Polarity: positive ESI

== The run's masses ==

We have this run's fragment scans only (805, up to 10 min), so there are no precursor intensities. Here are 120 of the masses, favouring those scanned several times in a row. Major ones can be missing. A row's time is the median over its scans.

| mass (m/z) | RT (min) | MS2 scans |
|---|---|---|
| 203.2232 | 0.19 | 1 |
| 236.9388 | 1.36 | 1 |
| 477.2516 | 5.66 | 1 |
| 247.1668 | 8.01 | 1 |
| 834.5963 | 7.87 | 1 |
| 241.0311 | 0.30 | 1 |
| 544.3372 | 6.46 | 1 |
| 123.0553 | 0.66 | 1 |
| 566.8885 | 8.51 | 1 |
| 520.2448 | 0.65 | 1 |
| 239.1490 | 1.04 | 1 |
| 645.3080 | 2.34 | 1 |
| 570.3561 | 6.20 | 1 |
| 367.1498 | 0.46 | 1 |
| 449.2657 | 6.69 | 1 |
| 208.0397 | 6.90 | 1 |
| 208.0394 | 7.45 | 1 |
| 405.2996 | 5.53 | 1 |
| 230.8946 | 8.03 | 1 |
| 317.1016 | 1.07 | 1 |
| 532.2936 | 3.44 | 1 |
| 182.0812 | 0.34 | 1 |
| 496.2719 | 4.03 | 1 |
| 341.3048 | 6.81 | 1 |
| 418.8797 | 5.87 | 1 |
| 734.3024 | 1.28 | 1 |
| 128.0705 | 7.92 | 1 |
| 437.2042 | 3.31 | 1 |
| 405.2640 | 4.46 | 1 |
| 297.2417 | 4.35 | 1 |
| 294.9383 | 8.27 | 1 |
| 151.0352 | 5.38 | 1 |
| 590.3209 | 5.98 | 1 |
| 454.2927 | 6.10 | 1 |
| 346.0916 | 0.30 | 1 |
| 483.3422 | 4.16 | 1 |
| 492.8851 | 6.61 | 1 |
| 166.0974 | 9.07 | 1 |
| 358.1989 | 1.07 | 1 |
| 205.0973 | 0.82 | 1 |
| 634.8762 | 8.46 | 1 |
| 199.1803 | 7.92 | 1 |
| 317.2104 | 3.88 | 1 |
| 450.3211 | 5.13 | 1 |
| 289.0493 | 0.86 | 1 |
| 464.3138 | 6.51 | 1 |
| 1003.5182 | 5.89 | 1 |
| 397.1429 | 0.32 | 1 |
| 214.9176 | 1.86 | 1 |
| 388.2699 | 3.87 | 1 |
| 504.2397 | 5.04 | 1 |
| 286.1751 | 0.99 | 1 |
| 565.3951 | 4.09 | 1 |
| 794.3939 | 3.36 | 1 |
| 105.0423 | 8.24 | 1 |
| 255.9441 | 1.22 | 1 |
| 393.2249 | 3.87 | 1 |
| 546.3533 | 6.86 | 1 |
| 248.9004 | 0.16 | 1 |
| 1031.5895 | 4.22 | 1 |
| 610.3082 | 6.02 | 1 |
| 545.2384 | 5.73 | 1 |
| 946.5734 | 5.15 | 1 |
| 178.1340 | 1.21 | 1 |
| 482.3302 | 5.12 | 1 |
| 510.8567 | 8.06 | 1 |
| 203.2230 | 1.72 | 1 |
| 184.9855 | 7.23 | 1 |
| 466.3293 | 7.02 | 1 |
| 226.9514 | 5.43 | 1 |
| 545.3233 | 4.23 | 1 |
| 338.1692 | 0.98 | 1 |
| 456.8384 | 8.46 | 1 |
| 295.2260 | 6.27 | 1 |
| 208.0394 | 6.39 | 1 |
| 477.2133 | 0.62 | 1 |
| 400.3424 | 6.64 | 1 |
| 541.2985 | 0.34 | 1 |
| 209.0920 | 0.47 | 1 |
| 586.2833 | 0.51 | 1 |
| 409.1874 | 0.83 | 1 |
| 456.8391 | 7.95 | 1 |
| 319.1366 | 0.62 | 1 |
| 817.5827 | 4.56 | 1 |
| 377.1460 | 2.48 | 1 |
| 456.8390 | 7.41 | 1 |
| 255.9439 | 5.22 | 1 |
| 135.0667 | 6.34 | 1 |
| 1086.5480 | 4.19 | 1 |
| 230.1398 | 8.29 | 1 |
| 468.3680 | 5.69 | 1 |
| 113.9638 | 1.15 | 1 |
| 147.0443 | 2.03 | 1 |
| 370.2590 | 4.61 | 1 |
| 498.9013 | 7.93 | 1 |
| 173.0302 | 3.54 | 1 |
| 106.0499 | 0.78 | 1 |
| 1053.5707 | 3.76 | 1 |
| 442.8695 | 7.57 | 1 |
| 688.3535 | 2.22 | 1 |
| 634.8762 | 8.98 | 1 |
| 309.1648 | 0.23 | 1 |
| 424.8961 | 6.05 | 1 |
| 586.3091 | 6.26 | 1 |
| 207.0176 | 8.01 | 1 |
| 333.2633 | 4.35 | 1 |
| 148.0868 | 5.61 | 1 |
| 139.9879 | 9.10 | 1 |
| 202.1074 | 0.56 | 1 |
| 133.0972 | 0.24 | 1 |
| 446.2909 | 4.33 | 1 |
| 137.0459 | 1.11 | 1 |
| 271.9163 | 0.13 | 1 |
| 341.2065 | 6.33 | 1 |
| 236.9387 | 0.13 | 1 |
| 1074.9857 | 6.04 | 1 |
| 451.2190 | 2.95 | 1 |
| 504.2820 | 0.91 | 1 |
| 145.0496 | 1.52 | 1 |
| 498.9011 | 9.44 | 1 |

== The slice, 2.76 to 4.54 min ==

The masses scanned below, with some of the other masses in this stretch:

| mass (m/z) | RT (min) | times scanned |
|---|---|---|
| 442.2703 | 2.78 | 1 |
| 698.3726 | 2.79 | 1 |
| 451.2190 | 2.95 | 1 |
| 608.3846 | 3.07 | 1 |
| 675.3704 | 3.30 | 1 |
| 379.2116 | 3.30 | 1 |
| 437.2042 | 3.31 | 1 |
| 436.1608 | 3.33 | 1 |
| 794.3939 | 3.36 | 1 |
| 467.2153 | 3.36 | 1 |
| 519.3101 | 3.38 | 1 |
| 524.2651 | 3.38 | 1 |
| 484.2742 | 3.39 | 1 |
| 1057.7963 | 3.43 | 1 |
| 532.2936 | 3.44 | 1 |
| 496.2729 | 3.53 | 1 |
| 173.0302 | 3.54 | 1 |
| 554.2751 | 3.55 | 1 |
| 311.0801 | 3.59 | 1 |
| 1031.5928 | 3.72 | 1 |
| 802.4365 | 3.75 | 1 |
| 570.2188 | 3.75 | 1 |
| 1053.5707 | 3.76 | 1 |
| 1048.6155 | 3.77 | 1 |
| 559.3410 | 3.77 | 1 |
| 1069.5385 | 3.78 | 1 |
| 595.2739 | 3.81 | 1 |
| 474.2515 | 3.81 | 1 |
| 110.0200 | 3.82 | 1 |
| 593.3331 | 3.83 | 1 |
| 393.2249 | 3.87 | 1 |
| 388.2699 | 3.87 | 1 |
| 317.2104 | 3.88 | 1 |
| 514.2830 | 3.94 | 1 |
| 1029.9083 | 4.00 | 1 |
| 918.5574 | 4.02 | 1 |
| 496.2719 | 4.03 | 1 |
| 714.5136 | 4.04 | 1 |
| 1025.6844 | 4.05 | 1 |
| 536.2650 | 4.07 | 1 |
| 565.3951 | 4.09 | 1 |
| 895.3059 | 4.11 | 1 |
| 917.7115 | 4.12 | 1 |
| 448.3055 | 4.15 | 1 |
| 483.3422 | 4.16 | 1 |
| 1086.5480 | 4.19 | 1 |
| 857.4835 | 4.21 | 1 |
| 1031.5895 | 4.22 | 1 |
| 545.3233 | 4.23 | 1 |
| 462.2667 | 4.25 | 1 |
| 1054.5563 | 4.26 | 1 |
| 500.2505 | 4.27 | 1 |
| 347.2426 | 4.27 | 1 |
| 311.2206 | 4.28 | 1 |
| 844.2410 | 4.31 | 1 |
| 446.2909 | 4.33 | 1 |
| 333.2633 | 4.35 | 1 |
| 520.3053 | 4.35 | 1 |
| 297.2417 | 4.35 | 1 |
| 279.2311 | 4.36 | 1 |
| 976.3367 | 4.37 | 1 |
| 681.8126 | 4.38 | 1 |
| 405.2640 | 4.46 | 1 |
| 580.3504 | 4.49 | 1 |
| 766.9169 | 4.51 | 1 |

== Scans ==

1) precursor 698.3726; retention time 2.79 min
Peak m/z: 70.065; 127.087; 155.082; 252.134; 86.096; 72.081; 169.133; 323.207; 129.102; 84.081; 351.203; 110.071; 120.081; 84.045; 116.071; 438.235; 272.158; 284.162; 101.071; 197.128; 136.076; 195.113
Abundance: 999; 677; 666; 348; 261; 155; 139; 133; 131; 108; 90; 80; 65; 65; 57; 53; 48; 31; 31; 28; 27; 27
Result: Likely formula C31H51N7O11 ([M+H]+, ion C31H52N7O11+). (p = 0.91). Likely class: Polypeptides.
Candidates for C31H51N7O11 [M+H]+, with the chance of each: CCC(C)C(NC(=O)C(CCC(=O)O)NC(=O)C(CO)NC(=O)C(NC(=O)C1CCCN1C(=O)C1CCCN1C(=O)CN)C(C)C)C(=O)O (in silico): 0.07; CC(C)CC(NC(=O)C(CCC(=O)O)NC(=O)C(CO)NC(=O)C(NC(=O)C1CCCN1C(=O)C1CCCN1C(=O)CN)C(C)C)C(=O)O (in silico): 0.06; something else: 0.87

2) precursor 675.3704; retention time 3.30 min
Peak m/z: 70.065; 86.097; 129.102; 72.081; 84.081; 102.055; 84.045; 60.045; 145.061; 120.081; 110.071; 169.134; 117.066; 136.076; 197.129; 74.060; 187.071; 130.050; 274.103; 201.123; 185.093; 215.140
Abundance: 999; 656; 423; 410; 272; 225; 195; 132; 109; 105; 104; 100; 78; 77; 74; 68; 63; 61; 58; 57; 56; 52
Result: Low-mass fragments fit 129.102 C6H13N2O+, 86.097 C5H12N+, 84.081 C5H10N+, 72.081 C4H10N+, 70.065 C4H8N+. Often a marker: 86.097 (leucine or isoleucine immonium), 84.081 (lysine or pipecolate immonium), 70.065 (proline immonium); isomers are possible.

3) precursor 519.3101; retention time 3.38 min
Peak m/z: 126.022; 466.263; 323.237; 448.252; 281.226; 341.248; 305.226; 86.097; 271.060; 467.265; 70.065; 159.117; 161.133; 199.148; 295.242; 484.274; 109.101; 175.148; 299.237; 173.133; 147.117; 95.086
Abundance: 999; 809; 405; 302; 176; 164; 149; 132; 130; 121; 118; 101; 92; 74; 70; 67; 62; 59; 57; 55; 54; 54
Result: Likely formula C25H43NO7S ([M+NH4]+, ion C25H47N2O7S+). (p = 0.94). Likely class: Steroids and steroid derivatives.
Candidates for C25H43NO7S [M+NH4]+, with the chance of each: CC(CC(=O)NCCS(=O)(=O)O)C1CCC2C3C(O)CC4CC(O)CCC4(C)C3CC(O)C12C: 0.16; CC(CC(=O)NCCS(=O)(=O)O)C1CCC2C3C(O)C(O)C4CC(O)CCC4(C)C3CCC12C (in silico): 0.12; CC12CCC(O)CC1CC(O)C1C2CC(O)C2(C)C(CCCC(=O)NCCS(=O)(=O)O)CCC12: 0.04; something else: 0.68

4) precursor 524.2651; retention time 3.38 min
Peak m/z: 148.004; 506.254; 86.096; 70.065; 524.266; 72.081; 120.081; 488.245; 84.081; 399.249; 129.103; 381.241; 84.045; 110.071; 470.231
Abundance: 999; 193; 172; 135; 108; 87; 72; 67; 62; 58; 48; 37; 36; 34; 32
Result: Elutes with scan 3, and the two masses fit one molecule, C25H43NO7S, as [M+NH4]+ there and [M+Na]+ here. The ion is then C25H43NNaO7S+.
Candidates for C25H43NO7S [M+Na]+, with the chance of each: CC(CC(=O)NCCS(=O)(=O)O)C1CCC2C3C(O)C(O)C4CC(O)CCC4(C)C3CCC12C (in silico): 0.12; CC12CCC(O)CC1CC(O)C1C2CC(O)C2(C)C(CCCC(=O)NCCS(=O)(=O)O)CCC12: 0.04; something else: 0.84

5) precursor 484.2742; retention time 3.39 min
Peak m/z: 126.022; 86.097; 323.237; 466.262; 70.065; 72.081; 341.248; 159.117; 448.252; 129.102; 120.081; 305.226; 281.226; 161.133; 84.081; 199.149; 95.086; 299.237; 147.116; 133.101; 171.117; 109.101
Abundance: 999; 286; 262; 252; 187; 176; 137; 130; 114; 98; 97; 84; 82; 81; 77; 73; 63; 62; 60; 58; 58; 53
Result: Elutes with scan 3, and together they fit one molecule, C25H43NO7S, as [M+NH4]+ there and [M+H-H2O]+ here. That would make the ion C25H42NO6S+.
Candidates, with the chance of each: CC(CC(=O)NCCS(=O)(=O)O)C1CCC2C3C(O)CC4CC(=O)CCC4(C)C3CCC12C as [M+H]+ (in silico): 0.07; CC(CC(=O)NCCS(=O)(=O)O)C1CCC2C3C(O)C(O)C4CC(O)CCC4(C)C3CCC12C as [M+H-H2O]+ (in silico): 0.04; something else: 0.89

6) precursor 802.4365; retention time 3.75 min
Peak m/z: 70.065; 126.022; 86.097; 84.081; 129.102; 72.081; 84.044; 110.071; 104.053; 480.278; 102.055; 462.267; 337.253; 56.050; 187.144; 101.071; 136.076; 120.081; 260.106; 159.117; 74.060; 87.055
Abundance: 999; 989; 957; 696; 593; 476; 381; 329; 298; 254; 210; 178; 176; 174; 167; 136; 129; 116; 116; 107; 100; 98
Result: Low-mass fragments fit 129.102 C6H13N2O+, 86.097 C5H12N+, 84.081 C5H10N+, 72.081 C4H10N+, 70.065 C4H8N+. Often a marker: 86.097 (leucine or isoleucine immonium), 84.081 (lysine or pipecolate immonium), 70.065 (proline immonium); isomers are possible.

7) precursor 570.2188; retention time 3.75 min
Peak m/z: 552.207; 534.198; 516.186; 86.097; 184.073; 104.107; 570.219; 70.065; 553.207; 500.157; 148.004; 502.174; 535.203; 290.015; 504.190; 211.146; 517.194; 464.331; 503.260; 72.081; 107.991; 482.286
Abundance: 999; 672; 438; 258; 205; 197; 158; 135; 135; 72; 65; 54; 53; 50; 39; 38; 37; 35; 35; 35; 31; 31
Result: Mass differences fit H2O to 552.207, 2 H2O to 534.198, 3 H2O to 516.186. Low-mass fragments fit 104.107 C5H14NO+, 86.097 C5H12N+, 70.065 C4H8N+. Often a marker: 104.107 (choline); isomers are possible. Formula candidates: C21H41NNaO13S+, score 0.25.

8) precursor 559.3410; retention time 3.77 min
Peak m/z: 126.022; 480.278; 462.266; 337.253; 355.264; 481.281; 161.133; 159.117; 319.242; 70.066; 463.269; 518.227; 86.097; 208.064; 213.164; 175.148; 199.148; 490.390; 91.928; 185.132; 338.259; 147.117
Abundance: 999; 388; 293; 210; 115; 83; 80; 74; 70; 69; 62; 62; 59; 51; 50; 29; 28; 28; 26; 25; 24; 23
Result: Likely formula C28H50N2O7S ([M+H]+, ion C28H51N2O7S+). This scan alone may not settle the call. (p = 0.82).
Candidates for C28H50N2O7S [M+H]+, with the chance of each: CC(CCC(=O)NCCCCN)C1CCC2C3C(O)CC4CC(OS(=O)(=O)O)CCC4(C)C3CC(O)C12C (in silico): 0.14; CC(CCC(=O)NCCCCN)C1CCC2C3C(O)CC4CC(O)CCC4(C)C3CC(OS(=O)(=O)O)C12C (in silico): 0.03; something else: 0.83

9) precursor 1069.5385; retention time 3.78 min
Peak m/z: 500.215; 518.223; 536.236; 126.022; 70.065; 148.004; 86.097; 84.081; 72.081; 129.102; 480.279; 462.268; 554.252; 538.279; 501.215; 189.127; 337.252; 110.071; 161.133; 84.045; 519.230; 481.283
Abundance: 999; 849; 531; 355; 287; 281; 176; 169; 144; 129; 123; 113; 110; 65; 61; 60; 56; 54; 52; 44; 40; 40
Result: Low-mass fragments fit 129.102 C6H13N2O+, 86.097 C5H12N+, 84.081 C5H10N+, 72.081 C4H10N+, 70.065 C4H8N+. Often a marker: 86.097 (leucine or isoleucine immonium), 84.081 (lysine or pipecolate immonium), 70.065 (proline immonium); isomers are possible.

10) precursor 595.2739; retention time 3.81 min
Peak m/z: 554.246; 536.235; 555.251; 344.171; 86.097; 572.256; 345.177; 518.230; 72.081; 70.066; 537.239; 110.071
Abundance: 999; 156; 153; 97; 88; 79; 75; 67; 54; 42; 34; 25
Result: Low-mass fragments fit 86.097 C5H12N+, 72.081 C4H10N+. Formula candidates: C33H38F3N4OS+, score 0.11.

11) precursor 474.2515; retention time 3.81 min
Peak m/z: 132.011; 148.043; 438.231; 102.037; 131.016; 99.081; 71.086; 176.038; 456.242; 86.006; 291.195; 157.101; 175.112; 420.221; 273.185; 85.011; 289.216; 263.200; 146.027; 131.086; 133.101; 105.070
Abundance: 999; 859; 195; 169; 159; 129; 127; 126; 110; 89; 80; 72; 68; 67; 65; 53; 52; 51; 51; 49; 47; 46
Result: Mass differences fit H2O to 456.242, 2 H2O to 438.231. Likely formula C23H39NO7S ([M+H]+, ion C23H40NO7S+). (p = 0.86)

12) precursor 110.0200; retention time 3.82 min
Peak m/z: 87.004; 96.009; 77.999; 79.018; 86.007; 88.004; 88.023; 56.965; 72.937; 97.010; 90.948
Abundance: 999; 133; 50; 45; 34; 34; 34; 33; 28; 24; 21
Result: Reads as inorganic or metal-containing ion. (p = 0.92)

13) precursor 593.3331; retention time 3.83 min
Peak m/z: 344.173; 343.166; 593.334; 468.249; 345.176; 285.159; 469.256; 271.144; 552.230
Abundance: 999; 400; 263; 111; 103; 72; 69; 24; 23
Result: Likely formula C33H44N4O6 ([M+H]+, ion C33H45N4O6+). (p = 0.74). Likely class: Tetrapyrroles and derivatives.
Candidates for C33H44N4O6 [M+H]+, with the chance of each: CCC1=C(C)C(Cc2[nH]c(C=C3N=C(CC4NC(=O)C(C)C4CC)C(C)=C3CCC(=O)O)c(CCC(=O)O)c2C)NC1=O (in silico): 0.16; something else: 0.84

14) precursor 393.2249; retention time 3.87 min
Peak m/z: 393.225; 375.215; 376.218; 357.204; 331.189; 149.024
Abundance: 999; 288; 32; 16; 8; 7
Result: Mass differences fit H2O to 375.215. Tentatively 6-keto-PGF1a, CCCCCC(O)C=CC1C(O)CC(O)C1CC(=O)CCCCC(=O)O (C20H34O6, [M+Na]+). (p = 0.65). Likely class: Fatty Acyls.
Candidates for C20H34O6 [M+Na]+, with the chance of each: 6-keto-PGF1a, CCCCCC(O)C=CC1C(O)CC(O)C1CC(=O)CCCCC(=O)O: 0.65; TXB2, CCCCCC(O)C=CC1OC(O)CC(O)C1CC=CCCCC(=O)O: 0.12; 19R-Hydroxy-PGE1, CC(O)CCCC(O)C=CC1C(O)CC(=O)C1CCCCCCC(=O)O: 0.06; something else: 0.17

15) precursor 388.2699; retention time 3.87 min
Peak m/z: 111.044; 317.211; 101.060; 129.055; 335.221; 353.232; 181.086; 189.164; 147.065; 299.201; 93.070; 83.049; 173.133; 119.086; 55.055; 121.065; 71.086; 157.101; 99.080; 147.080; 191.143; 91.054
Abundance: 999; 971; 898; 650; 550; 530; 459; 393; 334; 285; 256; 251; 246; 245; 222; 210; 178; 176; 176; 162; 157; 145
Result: Comes out with scan 14, and together they fit one molecule, C20H34O6, as [M+Na]+ there and [M+NH4]+ here. Mass differences fit H2O + NH3 to 353.232. Tentatively 6-keto-PGF1a, CCCCCC(O)C=CC1C(O)CC(O)C1CC(=O)CCCCC(=O)O (C20H34O6, [M+NH4]+). (p = 0.60).
Candidates for C20H34O6 [M+NH4]+, with the chance of each: 6-keto-PGF1a, CCCCCC(O)C=CC1C(O)CC(O)C1CC(=O)CCCCC(=O)O: 0.60; CCCCCC(O)C=CC1C(O)CC2OC(C(O)CCCC(=O)O)CC21: 0.05; CCCCCC=CCC(O)C=CC(O)C1CC(O)C(CCCC(=O)O)O1: 0.04; something else: 0.31

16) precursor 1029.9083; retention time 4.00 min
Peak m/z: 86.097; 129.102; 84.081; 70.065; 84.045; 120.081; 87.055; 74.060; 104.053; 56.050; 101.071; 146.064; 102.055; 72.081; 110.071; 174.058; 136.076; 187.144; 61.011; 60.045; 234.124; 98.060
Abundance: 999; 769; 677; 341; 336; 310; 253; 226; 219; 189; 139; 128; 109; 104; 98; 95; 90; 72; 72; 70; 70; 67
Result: Low-mass fragments fit 129.102 C6H13N2O+, 86.097 C5H12N+, 84.081 C5H10N+, 84.045 C4H6NO+, 70.065 C4H8N+. Often a marker: 86.097 (leucine or isoleucine immonium), 84.081 (lysine or pipecolate immonium), 84.045 (glutamate or glutamine fragment); isomers are possible.

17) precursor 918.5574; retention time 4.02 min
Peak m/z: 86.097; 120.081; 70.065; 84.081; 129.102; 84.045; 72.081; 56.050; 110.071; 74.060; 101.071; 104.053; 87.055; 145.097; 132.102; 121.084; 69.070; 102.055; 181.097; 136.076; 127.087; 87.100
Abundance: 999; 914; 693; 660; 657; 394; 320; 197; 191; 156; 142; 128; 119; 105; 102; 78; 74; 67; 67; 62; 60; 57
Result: Low-mass fragments fit 129.102 C6H13N2O+, 120.081 C8H10N+, 86.097 C5H12N+, 84.081 C5H10N+, 70.065 C4H8N+. Often a marker: 120.081 (phenylalanine immonium), 86.097 (leucine or isoleucine immonium), 84.081 (lysine or pipecolate immonium); isomers are possible.

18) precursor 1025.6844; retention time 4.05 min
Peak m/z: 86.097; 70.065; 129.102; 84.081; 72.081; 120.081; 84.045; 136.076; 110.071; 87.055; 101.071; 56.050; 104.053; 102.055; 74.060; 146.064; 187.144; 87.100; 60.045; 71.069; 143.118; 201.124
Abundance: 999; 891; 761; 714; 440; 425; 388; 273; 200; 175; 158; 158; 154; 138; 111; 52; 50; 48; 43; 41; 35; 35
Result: Low-mass fragments fit 129.102 C6H13N2O+, 86.097 C5H12N+, 84.081 C5H10N+, 72.081 C4H10N+, 70.065 C4H8N+. Often a marker: 86.097 (leucine or isoleucine immonium), 84.081 (lysine or pipecolate immonium), 70.065 (proline immonium); isomers are possible.

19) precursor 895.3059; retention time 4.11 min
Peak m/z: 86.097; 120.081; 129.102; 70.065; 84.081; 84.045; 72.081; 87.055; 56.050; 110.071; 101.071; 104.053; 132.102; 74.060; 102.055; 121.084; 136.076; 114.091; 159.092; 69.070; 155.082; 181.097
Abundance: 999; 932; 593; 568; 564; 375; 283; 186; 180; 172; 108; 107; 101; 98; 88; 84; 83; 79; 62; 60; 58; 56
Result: Low-mass fragments fit 129.102 C6H13N2O+, 120.081 C8H10N+, 86.097 C5H12N+, 84.081 C5H10N+, 70.065 C4H8N+. Often a marker: 120.081 (phenylalanine immonium), 86.097 (leucine or isoleucine immonium), 84.081 (lysine or pipecolate immonium); isomers are possible.

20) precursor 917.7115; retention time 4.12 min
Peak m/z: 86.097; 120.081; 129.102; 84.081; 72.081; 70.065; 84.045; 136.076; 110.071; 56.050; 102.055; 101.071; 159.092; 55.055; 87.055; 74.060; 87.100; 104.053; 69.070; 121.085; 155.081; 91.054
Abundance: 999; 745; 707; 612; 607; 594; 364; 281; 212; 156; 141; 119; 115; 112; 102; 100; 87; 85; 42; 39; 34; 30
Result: Low-mass fragments fit 129.102 C6H13N2O+, 120.081 C8H10N+, 86.097 C5H12N+, 84.081 C5H10N+, 72.081 C4H10N+. Often a marker: 120.081 (phenylalanine immonium), 86.097 (leucine or isoleucine immonium), 84.081 (lysine or pipecolate immonium); isomers are possible.

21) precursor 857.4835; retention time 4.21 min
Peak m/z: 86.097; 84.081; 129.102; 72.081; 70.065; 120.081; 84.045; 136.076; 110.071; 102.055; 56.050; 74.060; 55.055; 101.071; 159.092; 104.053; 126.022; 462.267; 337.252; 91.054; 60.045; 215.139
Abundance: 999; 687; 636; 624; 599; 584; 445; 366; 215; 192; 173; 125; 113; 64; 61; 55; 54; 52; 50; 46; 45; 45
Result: Low-mass fragments fit 129.102 C6H13N2O+, 86.097 C5H12N+, 84.081 C5H10N+, 72.081 C4H10N+, 70.065 C4H8N+. Often a marker: 86.097 (leucine or isoleucine immonium), 84.081 (lysine or pipecolate immonium), 70.065 (proline immonium); isomers are possible.

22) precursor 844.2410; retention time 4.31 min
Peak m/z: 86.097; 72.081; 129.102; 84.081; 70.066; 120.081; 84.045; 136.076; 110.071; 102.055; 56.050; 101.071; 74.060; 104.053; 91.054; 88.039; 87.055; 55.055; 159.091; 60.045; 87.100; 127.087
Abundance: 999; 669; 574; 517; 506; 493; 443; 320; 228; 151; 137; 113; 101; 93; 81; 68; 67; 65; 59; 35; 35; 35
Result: Low-mass fragments fit 129.102 C6H13N2O+, 86.097 C5H12N+, 84.081 C5H10N+, 72.081 C4H10N+, 70.066 C4H8N+. Often a marker: 86.097 (leucine or isoleucine immonium), 84.081 (lysine or pipecolate immonium), 70.066 (proline immonium); isomers are possible.

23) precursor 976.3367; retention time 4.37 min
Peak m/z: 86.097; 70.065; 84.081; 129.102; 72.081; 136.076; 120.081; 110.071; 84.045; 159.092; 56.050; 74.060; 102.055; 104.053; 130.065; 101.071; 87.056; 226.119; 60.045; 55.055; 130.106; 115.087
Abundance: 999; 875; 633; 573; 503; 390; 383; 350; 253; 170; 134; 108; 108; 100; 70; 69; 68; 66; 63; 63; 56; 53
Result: Low-mass fragments fit 129.102 C6H13N2O+, 86.097 C5H12N+, 84.081 C5H10N+, 72.081 C4H10N+, 70.065 C4H8N+. Often a marker: 86.097 (leucine or isoleucine immonium), 84.081 (lysine or pipecolate immonium), 70.065 (proline immonium); isomers are possible.

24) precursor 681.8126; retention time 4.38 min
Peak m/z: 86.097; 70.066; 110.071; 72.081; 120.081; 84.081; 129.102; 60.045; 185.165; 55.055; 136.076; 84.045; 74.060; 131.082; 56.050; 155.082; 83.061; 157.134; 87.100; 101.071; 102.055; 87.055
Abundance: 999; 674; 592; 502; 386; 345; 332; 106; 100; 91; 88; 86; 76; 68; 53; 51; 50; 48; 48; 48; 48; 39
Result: Low-mass fragments fit 120.081 C8H10N+, 110.071 C5H8N3+, 86.097 C5H12N+, 72.081 C4H10N+, 70.066 C4H8N+. Often a marker: 120.081 (phenylalanine immonium), 110.071 (histidine immonium), 86.097 (leucine or isoleucine immonium); isomers are possible.

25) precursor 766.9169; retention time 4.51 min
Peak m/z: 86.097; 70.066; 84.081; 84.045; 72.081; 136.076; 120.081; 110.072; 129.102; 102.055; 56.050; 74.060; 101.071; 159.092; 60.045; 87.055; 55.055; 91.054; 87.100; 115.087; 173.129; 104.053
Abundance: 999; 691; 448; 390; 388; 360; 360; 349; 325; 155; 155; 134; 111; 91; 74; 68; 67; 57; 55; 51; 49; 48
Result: Low-mass fragments fit 86.097 C5H12N+, 84.081 C5H10N+, 84.045 C4H6NO+, 72.081 C4H10N+, 70.066 C4H8N+. Often a marker: 86.097 (leucine or isoleucine immonium), 84.081 (lysine or pipecolate immonium), 84.045 (glutamate or glutamine fragment); isomers are possible.

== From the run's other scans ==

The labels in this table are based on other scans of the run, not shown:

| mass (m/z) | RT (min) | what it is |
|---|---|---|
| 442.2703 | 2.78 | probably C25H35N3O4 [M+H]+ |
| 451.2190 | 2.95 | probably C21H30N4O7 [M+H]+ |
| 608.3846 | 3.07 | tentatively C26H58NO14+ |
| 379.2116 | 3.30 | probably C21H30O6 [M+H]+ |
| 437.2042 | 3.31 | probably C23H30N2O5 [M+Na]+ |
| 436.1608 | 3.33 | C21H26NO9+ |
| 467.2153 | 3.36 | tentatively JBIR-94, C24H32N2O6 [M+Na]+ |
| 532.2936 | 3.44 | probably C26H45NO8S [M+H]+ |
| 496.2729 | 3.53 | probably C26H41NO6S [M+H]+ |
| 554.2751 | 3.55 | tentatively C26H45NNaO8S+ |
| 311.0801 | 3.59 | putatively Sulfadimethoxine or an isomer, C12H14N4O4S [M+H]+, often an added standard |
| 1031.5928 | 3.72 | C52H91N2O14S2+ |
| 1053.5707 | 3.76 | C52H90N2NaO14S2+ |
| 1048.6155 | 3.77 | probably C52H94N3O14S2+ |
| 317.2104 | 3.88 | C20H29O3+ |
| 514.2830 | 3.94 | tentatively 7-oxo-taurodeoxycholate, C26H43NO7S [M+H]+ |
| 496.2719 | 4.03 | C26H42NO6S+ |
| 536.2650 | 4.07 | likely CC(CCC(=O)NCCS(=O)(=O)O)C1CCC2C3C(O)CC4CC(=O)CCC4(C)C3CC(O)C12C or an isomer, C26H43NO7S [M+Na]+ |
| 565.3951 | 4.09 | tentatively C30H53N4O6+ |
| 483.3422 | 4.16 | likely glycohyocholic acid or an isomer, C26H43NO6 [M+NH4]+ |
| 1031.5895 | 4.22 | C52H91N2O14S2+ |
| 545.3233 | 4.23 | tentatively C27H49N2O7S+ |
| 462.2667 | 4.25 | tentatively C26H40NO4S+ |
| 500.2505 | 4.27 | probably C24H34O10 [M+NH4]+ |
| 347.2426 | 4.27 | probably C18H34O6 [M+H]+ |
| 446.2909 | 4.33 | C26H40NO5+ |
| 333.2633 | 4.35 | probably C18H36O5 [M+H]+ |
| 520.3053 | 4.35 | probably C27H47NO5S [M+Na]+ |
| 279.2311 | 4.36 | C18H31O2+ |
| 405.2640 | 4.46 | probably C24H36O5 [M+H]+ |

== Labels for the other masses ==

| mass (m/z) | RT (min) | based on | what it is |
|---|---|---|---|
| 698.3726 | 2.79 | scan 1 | probably C31H51N7O11 [M+H]+ |
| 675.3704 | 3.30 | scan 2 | no label |
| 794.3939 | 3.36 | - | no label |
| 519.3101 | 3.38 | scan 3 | probably C25H43NO7S [M+NH4]+ |
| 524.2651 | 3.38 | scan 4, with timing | probably [M+Na]+ of the molecule that gives 519.3101 (C25H43NO7S) |
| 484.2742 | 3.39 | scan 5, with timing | probably [M+H-H2O]+ of the molecule that gives 519.3101 (C25H43NO7S) |
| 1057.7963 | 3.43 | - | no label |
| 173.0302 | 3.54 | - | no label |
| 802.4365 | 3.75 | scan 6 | no label |
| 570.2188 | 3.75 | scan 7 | no label |
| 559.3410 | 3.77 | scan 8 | probably C28H50N2O7S [M+H]+ |
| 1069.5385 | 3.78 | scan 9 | no label |
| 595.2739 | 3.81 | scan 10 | no label |
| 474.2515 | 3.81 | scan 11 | probably C23H39NO7S [M+H]+ |
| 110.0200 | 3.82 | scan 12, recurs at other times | probably an inorganic or metal-containing ion (perhaps background, or a peak's tail) |
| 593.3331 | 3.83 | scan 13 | probably C33H44N4O6 [M+H]+ |
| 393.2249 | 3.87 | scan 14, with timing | probably [M+Na]+ of the molecule that gives 388.2699 (tentatively 6-keto-PGF1a) |
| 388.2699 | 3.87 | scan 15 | tentatively 6-keto-PGF1a, C20H34O6 [M+NH4]+ |
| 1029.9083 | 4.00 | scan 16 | no label |
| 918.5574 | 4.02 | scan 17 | no label |
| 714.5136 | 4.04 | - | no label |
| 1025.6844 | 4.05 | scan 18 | no label |
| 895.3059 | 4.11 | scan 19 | no label |
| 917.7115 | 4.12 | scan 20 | no label |
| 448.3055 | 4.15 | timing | probably [M+H-H2O]+ of the molecule that gives 483.3422 (likely glycohyocholic acid or an isomer) |
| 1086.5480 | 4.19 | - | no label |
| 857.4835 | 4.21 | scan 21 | no label |
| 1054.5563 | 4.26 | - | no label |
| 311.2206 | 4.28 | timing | probably [M+H-2H2O]+ of the molecule that gives 347.2426 (C18H34O6) |
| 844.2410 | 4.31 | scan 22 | no label |
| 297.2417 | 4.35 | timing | probably [M+H-2H2O]+ of the molecule that gives 333.2633 (C18H36O5) |
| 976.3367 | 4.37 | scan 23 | no label |
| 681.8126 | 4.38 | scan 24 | no label |
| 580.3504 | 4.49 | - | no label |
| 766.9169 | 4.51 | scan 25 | no label |

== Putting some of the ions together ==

- At 3.38 min, 3 masses probably come from one molecule, C25H43NO7S: 519.3101 [M+NH4]+, 524.2651 [M+Na]+ and 484.2742 [M+H-H2O]+.
- At 3.87 min, 2 masses probably come from one molecule, tentatively 6-keto-PGF1a (C20H34O6): 388.2699 [M+NH4]+ and 393.2249 [M+Na]+.
- At 4.16 min, 2 masses probably come from one molecule, likely glycohyocholic acid or an isomer (C26H43NO6): 483.3422 [M+NH4]+ and 448.3055 [M+H-H2O]+.
- At 4.27 min, 2 masses probably come from one molecule, C18H34O6: 347.2426 [M+H]+ and 311.2206 [M+H-2H2O]+.
- At 4.35 min, 2 masses probably come from one molecule, C18H36O5: 333.2633 [M+H]+ and 297.2417 [M+H-2H2O]+.